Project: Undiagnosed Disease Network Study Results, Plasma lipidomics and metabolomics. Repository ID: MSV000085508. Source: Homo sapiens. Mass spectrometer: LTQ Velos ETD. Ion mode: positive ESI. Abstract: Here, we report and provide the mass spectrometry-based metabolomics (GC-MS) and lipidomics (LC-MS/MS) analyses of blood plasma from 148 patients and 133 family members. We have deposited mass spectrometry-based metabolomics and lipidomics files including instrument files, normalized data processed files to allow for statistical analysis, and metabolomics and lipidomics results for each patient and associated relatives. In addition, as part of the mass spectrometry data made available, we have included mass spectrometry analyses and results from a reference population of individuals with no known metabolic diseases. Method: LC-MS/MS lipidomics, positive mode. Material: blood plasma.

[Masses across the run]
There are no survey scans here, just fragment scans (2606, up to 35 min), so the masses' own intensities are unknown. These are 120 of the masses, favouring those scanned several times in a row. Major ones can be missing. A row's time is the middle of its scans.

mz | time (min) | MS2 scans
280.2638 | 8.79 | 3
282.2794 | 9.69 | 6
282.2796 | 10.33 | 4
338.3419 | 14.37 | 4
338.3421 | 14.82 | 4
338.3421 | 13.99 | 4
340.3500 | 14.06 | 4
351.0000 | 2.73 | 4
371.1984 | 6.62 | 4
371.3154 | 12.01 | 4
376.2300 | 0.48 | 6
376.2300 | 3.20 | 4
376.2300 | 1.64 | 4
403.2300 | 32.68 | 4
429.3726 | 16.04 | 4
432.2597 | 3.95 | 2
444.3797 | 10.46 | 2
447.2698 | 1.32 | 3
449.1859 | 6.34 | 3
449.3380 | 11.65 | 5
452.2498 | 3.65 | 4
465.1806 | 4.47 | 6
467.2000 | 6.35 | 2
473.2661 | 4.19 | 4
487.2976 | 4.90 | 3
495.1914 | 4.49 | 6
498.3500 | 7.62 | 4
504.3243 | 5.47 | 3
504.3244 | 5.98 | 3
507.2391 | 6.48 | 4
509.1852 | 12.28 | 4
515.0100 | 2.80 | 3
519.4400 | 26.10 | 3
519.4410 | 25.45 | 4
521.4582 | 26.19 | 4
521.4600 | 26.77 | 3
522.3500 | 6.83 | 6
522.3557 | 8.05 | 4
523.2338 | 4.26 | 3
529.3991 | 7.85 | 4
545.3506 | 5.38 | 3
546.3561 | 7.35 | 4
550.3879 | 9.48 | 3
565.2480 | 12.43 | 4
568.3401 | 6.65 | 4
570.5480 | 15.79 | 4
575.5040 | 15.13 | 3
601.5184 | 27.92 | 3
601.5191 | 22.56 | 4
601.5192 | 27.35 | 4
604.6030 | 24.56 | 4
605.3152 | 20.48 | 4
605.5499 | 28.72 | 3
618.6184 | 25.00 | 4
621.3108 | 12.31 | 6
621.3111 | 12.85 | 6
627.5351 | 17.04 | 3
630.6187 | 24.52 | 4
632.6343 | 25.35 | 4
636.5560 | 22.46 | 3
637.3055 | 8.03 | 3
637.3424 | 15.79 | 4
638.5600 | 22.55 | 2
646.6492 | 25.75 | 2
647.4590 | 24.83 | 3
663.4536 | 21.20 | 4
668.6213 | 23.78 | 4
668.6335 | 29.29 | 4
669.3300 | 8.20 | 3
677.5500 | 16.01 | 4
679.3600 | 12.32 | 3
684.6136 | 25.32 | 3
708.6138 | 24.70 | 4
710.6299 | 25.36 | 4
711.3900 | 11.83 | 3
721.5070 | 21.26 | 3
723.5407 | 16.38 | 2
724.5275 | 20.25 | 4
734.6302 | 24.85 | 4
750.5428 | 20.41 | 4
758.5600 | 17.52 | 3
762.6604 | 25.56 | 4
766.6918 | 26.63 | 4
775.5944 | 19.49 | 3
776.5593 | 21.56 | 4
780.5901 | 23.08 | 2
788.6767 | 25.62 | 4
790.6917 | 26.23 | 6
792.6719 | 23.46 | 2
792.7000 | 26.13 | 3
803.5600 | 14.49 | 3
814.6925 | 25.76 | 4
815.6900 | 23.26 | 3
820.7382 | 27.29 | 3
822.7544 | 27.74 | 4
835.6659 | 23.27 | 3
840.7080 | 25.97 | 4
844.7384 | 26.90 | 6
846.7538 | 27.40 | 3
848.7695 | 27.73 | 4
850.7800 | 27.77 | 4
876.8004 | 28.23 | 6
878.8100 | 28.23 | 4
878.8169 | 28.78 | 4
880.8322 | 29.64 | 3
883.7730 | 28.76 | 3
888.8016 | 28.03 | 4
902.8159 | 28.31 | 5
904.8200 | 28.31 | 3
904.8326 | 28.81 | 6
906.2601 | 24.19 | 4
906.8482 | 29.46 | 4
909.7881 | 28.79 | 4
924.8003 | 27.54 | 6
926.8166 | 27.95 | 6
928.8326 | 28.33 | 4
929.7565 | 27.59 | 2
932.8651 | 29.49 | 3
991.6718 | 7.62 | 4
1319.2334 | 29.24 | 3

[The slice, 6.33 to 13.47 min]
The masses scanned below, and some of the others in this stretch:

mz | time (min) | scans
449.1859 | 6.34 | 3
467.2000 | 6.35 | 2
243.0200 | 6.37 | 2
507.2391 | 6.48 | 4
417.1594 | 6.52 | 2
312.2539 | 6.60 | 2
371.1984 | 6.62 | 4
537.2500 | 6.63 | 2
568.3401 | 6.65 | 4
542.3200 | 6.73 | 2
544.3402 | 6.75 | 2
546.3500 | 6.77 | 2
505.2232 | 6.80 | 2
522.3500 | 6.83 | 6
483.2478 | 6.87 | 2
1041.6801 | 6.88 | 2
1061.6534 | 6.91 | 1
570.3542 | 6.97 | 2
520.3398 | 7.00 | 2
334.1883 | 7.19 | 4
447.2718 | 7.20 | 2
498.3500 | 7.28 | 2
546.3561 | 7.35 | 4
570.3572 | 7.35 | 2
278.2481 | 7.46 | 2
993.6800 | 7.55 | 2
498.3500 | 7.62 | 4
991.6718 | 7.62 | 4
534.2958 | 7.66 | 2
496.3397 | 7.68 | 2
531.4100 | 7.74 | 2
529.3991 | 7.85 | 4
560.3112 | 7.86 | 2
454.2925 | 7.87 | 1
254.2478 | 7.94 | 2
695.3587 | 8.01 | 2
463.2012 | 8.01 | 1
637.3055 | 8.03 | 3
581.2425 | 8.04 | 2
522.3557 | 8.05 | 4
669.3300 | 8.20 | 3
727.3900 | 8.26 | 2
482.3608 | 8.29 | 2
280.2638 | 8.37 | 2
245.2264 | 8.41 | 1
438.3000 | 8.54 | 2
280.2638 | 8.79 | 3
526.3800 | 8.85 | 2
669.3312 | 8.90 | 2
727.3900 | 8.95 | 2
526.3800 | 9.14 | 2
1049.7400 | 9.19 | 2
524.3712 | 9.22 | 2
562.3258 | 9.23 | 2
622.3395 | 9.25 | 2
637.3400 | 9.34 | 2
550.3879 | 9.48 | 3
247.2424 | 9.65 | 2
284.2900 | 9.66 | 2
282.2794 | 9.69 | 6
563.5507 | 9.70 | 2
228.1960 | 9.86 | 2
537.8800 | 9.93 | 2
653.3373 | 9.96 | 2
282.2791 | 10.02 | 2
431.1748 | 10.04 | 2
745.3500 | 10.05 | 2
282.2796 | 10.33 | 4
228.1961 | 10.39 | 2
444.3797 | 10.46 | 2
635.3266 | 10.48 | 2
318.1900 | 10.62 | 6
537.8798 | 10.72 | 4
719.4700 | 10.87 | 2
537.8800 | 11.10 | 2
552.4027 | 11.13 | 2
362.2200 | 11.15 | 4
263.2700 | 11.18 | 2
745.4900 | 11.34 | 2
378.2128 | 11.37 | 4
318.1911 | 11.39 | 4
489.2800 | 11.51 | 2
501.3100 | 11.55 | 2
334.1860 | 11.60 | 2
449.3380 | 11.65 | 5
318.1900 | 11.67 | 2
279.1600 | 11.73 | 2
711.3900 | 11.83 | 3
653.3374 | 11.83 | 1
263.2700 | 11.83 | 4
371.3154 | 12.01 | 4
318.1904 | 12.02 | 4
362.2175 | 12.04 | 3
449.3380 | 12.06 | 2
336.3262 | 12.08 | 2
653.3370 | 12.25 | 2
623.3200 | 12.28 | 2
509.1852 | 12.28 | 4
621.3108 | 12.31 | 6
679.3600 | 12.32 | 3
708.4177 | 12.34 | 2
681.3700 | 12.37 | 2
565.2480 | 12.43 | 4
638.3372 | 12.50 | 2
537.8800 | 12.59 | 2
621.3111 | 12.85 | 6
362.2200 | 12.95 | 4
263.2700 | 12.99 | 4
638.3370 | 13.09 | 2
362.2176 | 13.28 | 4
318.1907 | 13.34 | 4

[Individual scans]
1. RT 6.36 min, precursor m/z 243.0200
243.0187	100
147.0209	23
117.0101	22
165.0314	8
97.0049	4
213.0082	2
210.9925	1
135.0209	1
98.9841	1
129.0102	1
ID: Reads as calcium adduct ion (CaC11H9NO3+).

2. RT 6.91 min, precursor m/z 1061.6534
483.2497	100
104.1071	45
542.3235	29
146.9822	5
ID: Tentative composition C52H100N2NaO14P2+. This scan alone may not settle the call.
Peak formulas, by exact mass: 146.9822 C2H5NaO4P+; 104.1071 C5H14NO+

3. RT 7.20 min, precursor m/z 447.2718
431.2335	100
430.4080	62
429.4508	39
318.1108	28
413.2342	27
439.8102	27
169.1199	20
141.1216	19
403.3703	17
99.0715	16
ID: Unknown.

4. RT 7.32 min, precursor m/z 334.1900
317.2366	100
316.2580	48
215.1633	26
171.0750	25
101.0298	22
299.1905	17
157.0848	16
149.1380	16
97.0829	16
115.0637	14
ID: Not annotated.

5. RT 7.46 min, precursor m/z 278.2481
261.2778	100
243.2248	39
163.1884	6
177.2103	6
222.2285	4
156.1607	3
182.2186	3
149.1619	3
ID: Composition C18H32NO+; not identified further. This scan alone may not settle the call. Some main peaks are unassigned, so the spectrum may be mixed.

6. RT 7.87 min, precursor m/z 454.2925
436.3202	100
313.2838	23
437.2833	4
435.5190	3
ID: Composition C21H45NO7P+; not identified further. This scan alone may not settle the call. Some main peaks are unassigned, so the spectrum may be mixed.

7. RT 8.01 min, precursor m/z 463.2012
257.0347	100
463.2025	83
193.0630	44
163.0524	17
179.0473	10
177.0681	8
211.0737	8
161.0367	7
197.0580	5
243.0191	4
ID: Tentative formulas, best first: C21H37O7P2+ 0.30.

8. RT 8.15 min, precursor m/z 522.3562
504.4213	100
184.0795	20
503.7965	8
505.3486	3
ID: Tentative composition C26H53NO7P+. This scan alone may not settle the call. Some main peaks are unassigned, so the spectrum may be mixed.

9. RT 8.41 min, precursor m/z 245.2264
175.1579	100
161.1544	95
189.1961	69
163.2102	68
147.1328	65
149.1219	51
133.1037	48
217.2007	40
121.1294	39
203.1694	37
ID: Composition C18H29+; not identified further. Possibly formed in the source. Some main peaks are unassigned, so the spectrum may be mixed.

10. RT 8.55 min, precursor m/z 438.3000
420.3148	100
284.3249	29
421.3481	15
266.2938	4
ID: Composition C21H45NO6P+; not identified further. This scan alone may not settle the call. Some main peaks are unassigned, so the spectrum may be mixed.

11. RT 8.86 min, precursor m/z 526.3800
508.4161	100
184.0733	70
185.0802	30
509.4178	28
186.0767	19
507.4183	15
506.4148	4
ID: Composition C26H55NO7P+; not identified further. What was isolated is the M+2 isotope of that ion.

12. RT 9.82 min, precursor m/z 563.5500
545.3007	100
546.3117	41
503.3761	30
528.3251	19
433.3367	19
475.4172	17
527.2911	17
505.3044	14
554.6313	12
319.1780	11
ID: Tentative composition C36H71N2O2+. This scan alone may not settle the call.

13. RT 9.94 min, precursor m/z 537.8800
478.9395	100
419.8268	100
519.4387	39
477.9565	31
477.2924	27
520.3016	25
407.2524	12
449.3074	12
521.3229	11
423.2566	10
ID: Likely inorganic or metal-containing ion. This scan alone may not settle the call.

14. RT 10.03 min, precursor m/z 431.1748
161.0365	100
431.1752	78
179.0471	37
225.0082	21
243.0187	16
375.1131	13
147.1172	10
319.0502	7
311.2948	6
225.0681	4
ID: Tentative composition C20H33O6P2+.
Peak formulas, by exact mass: 431.1752 precursor; 375.1131 C16H25O6P2+; 319.0502 C12H17O6P2+; 243.0187 C6H13O6P2+; 225.0681 C11H14O3P+; 225.0082 C6H11O5P2+; 161.0365 C6H10O3P+; 147.1172 C11H15+
Possible structures for C20H32O6P2 [M+H]+ (probability): COP1OCC2(CO1)COP(Oc1ccc(C(C)(C)C)cc1C(C)(C)C)OC2 (in silico) (18%); other (82%)

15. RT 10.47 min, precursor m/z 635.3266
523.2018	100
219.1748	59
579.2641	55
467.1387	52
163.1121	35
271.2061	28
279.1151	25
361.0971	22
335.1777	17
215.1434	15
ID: Tentative formulas, best first: C34H53O7P2+ 0.20. Mass differences fit C4H8 to 579.2641. Low-mass fragments fit 163.1121 C11H15O+.

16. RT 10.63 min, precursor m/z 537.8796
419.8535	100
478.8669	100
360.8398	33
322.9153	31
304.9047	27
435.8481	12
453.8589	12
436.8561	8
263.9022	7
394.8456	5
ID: Likely inorganic or metal-containing ion.

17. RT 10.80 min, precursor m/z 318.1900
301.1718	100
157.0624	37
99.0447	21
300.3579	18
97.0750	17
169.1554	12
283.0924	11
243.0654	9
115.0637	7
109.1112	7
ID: Composition C15H28NO6+; not identified further. This scan alone may not settle the call. Some main peaks are unassigned, so the spectrum may be mixed.

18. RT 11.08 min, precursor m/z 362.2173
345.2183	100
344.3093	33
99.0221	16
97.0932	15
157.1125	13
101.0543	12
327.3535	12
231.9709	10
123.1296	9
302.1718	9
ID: Composition C17H32NO7+; not identified further. This scan alone may not settle the call.

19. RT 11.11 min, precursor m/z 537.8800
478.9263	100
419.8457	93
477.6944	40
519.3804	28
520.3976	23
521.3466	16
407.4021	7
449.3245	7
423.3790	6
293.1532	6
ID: Likely inorganic or metal-containing ion. This scan alone may not settle the call.

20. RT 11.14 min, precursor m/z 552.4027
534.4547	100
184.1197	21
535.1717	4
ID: Tentative composition C28H59NO7P+. This scan alone may not settle the call. Some main peaks are unassigned, so the spectrum may be mixed.

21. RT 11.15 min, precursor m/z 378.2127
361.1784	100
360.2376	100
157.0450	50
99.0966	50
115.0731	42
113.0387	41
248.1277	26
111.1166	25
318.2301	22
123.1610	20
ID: Low-mass fragments fit 113.0387 C9H5+, 111.1166 C8H15+.

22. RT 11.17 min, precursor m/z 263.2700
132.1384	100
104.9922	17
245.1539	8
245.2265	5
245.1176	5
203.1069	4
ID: Tentative composition C14H35N2O2+.
Peak formulas, by exact mass: 132.1384 C7H18NO+

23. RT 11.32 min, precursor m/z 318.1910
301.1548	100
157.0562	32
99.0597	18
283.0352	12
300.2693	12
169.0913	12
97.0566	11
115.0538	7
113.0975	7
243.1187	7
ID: Composition C15H28NO6+; not identified further. This scan alone may not settle the call.

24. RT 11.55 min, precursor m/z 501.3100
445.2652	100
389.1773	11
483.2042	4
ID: Tentative composition C30H46O4P+. This scan alone may not settle the call.

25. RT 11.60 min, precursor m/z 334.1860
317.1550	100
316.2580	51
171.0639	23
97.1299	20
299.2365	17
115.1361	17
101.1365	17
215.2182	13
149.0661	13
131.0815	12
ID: Composition C15H28NO7+; not identified further. This scan alone may not settle the call.

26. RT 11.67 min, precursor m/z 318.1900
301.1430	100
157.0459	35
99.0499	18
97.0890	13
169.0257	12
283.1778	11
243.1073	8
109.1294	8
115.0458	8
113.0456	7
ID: Composition C15H28NO6+; not identified further. This scan alone may not settle the call. Some main peaks are unassigned, so the spectrum may be mixed.

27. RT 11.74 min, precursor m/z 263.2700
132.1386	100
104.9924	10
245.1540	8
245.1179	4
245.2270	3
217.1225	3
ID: Tentative composition C14H35N2O2+.
Peak formulas, by exact mass: 132.1386 C7H18NO+

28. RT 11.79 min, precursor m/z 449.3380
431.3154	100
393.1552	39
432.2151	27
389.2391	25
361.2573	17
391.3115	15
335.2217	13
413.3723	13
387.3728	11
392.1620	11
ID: Tentative composition C26H45N2O4+. This scan alone may not settle the call.

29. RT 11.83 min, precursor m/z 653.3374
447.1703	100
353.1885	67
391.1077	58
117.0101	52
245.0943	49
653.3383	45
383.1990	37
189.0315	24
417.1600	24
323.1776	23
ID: Tentative composition C34H55O8P2+.
Peak formulas, by exact mass: 653.3383 precursor; 447.1703 C20H33O7P2+; 417.1600 C19H31O6P2+; 391.1077 C16H25O7P2+; 383.1990 C20H32O5P+; 353.1885 C19H30O4P+; 323.1776 C18H28O3P+; 245.0943 C11H18O4P+; 189.0315 C7H10O4P+

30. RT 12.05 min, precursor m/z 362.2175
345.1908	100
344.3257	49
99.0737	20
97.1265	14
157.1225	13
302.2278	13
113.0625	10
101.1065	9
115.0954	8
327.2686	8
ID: Ion C17H32NO7+, likely [M+NH4]+ of C17H28O7; structure open. This scan alone may not settle the call.
Peak formulas, by exact mass: 345.1908 C17H29O7+; 157.1225 C9H17O2+

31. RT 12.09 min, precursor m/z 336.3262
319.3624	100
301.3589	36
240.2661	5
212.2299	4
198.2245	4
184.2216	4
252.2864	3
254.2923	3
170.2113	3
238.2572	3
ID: Composition C22H42NO+; not identified further. This scan alone may not settle the call. Some main peaks are unassigned, so the spectrum may be mixed.

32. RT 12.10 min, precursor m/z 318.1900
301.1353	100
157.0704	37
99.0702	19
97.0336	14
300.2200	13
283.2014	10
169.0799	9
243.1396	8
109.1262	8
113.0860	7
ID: Composition C15H28NO6+; not identified further. This scan alone may not settle the call. Some main peaks are unassigned, so the spectrum may be mixed.

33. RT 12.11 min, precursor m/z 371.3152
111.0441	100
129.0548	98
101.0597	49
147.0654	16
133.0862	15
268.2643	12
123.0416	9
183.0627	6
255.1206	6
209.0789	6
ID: [M+H]+ of C22H42O4; best candidate, uncertain: Di(2-ethylhexyl) adipate, CCCCC(CC)COC(=O)CCCCC(=O)OCC(CC)CCCC. Likely class: Fatty Acyls.
Peak formulas, by exact mass: 147.0654 C6H11O4+; 129.0548 C6H9O3+; 111.0441 C6H7O2+; 101.0597 C5H9O2+
Possible structures for C22H42O4 [M+H]+ (probability): Di(2-ethylhexyl) adipate, CCCCC(CC)COC(=O)CCCCC(=O)OCC(CC)CCCC (67%); Dioctyl adipate, CCCCCCCCOC(=O)CCCCC(=O)OCCCCCCCC (11%); other (22%)

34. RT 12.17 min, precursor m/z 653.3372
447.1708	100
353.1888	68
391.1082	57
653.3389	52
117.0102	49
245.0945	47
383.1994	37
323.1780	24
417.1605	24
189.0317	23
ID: Tentative composition C34H55O8P2+.
Peak formulas, by exact mass: 653.3389 precursor; 447.1708 C20H33O7P2+; 417.1605 C19H31O6P2+; 391.1082 C16H25O7P2+; 383.1994 C20H32O5P+; 323.1780 C18H28O3P+; 245.0945 C11H18O4P+; 189.0317 C7H10O4P+

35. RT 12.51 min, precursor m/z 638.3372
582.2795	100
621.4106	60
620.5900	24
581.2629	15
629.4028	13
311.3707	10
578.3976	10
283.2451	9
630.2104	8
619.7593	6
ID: Tentative composition C33H54NO7P2+. Another ion of the same compound would help confirm this.

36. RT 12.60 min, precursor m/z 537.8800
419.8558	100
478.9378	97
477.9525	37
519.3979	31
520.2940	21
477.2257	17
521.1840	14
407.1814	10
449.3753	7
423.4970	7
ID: Likely inorganic or metal-containing ion. This scan alone may not settle the call.

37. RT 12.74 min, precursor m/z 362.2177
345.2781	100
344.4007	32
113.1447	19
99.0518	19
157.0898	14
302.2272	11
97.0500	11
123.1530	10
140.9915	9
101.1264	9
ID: Composition C17H32NO7+; not identified further. This scan alone may not settle the call.

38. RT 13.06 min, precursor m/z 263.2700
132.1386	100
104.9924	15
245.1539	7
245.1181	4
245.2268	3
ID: Tentative composition C14H35N2O2+.
Peak formulas, by exact mass: 132.1386 C7H18NO+

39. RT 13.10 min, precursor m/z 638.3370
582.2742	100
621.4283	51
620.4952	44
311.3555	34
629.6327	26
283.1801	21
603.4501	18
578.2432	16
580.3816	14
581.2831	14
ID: Tentative composition C33H54NO7P2+. Another ion of the same compound would help confirm this.

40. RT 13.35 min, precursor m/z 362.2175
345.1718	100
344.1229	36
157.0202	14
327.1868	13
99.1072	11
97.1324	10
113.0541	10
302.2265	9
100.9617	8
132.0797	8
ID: Composition C17H32NO7+; not identified further. This scan alone may not settle the call.

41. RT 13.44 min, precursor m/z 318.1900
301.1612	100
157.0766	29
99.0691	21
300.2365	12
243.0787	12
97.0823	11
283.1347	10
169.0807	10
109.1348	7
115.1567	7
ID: Composition C15H28NO6+; not identified further. This scan alone may not settle the call.

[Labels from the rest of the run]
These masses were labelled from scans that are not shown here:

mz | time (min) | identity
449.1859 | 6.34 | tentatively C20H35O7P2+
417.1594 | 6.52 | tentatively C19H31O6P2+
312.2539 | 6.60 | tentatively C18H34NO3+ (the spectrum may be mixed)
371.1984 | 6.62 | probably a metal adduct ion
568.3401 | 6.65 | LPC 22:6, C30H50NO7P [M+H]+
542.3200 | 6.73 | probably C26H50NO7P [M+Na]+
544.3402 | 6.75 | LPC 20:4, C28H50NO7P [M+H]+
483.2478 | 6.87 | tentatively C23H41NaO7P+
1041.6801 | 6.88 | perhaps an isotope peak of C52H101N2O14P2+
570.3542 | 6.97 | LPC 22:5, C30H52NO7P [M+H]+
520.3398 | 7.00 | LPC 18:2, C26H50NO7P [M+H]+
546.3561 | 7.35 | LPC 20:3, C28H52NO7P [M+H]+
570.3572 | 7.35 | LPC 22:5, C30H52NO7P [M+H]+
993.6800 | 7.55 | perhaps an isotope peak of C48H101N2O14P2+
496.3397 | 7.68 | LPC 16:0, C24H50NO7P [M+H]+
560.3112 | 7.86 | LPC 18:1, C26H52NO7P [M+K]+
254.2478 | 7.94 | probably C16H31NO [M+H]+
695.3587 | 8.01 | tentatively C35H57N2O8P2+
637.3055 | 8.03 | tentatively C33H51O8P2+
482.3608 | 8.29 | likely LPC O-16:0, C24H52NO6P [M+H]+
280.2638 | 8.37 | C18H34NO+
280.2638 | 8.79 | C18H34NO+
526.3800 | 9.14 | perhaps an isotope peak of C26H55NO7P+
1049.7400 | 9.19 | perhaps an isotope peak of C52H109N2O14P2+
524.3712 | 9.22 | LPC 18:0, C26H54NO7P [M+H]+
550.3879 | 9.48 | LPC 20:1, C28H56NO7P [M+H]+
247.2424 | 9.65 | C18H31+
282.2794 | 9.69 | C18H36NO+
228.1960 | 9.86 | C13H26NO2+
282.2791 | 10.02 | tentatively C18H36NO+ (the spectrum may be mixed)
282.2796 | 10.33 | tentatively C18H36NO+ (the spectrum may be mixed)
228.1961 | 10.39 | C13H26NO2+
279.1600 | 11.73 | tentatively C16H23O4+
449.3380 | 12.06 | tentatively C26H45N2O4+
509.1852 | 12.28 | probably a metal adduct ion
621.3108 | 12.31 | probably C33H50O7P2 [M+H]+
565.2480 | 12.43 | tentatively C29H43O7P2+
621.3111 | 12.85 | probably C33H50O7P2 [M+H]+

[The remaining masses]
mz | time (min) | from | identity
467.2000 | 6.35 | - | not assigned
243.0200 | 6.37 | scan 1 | probably a calcium adduct ion
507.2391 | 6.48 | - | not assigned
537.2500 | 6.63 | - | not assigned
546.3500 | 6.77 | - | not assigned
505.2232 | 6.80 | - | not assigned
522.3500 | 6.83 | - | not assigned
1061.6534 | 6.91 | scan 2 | tentatively C52H100N2NaO14P2+
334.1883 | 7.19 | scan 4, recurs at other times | not assigned (perhaps background, or a peak's tail)
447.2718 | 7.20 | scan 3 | not assigned
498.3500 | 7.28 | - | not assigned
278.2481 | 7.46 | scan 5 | probably C18H32NO+ (the spectrum may be mixed)
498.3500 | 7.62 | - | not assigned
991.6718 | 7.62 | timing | probably [2M+H]+ of the molecule that gives 496.3397 (LPC 16:0)
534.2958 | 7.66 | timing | probably [M+K]+ of the molecule that gives 496.3397 (LPC 16:0)
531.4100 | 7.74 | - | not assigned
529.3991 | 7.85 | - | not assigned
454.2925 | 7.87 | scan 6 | probably C21H45NO7P+ (the spectrum may be mixed)
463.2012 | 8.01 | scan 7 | not assigned
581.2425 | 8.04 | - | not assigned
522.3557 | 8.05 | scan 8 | tentatively C26H53NO7P+ (the spectrum may be mixed)
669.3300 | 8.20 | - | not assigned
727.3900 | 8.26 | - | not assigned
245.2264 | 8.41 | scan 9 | probably C18H29+ (the spectrum may be mixed)
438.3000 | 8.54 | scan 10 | probably C21H45NO6P+ (the spectrum may be mixed)
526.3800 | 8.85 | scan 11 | perhaps an isotope peak of C26H55NO7P+
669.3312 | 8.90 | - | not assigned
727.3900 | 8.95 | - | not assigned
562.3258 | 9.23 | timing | probably [M+K]+ of the molecule that gives 524.3712 (LPC 18:0)
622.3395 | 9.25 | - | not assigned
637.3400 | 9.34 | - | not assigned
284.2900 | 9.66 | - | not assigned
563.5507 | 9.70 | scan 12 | tentatively C36H71N2O2+
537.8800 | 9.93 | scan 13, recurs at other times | probably an inorganic or metal-containing ion (perhaps background, or a peak's tail)
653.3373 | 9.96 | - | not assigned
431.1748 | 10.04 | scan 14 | tentatively C20H33O6P2+
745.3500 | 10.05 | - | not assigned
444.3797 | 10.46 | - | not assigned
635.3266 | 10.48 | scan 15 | not assigned
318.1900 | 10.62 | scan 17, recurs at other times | probably C15H28NO6+ (the spectrum may be mixed) (perhaps background, or a peak's tail)
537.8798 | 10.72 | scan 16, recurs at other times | probably an inorganic or metal-containing ion (perhaps background, or a peak's tail)
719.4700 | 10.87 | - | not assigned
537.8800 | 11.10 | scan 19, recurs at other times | probably an inorganic or metal-containing ion (perhaps background, or a peak's tail)
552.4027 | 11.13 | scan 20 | tentatively C28H59NO7P+ (the spectrum may be mixed)
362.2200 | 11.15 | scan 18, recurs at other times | probably C17H32NO7+ (perhaps background, or a peak's tail)
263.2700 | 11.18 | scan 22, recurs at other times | tentatively C14H35N2O2+ (perhaps background, or a peak's tail)
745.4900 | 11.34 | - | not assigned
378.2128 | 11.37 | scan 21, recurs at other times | not assigned (perhaps background, or a peak's tail)
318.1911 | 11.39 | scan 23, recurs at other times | probably C15H28NO6+ (perhaps background, or a peak's tail)
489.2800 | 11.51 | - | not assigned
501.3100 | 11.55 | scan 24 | tentatively C30H46O4P+
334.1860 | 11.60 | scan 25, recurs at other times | probably C15H28NO7+ (perhaps background, or a peak's tail)
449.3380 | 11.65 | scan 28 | tentatively C26H45N2O4+
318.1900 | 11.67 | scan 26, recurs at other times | probably C15H28NO6+ (the spectrum may be mixed) (perhaps background, or a peak's tail)
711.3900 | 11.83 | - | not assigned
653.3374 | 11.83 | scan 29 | tentatively C34H55O8P2+
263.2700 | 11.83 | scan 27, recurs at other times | tentatively C14H35N2O2+ (perhaps background, or a peak's tail)
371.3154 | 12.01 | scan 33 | tentatively Di(2-ethylhexyl) adipate, C22H42O4 [M+H]+, usually a lab contaminant
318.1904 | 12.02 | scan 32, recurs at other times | probably C15H28NO6+ (the spectrum may be mixed) (perhaps background, or a peak's tail)
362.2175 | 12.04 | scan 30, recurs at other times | probably C17H28O7 [M+NH4]+ (perhaps background, or a peak's tail)
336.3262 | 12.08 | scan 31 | probably C22H42NO+ (the spectrum may be mixed)
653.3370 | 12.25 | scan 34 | tentatively C34H55O8P2+
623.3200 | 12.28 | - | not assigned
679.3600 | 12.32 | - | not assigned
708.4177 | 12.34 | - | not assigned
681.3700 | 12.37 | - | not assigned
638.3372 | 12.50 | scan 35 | tentatively C33H54NO7P2+
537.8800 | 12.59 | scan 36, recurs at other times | probably an inorganic or metal-containing ion (perhaps background, or a peak's tail)
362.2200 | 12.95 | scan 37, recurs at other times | probably C17H32NO7+ (perhaps background, or a peak's tail)
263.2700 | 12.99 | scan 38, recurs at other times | tentatively C14H35N2O2+ (perhaps background, or a peak's tail)
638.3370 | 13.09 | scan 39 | tentatively C33H54NO7P2+
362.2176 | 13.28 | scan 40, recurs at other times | probably C17H32NO7+ (perhaps background, or a peak's tail)
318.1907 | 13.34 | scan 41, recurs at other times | probably C15H28NO6+ (perhaps background, or a peak's tail)

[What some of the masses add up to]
- At 7.68 min, 3 masses probably come from one molecule, LPC 16:0 (C24H50NO7P): 496.3397 [M+H]+, 534.2958 [M+K]+ and 991.6718 [2M+H]+.
- At 9.22 min, 2 masses probably come from one molecule, LPC 18:0 (C26H54NO7P): 524.3712 [M+H]+ and 562.3258 [M+K]+.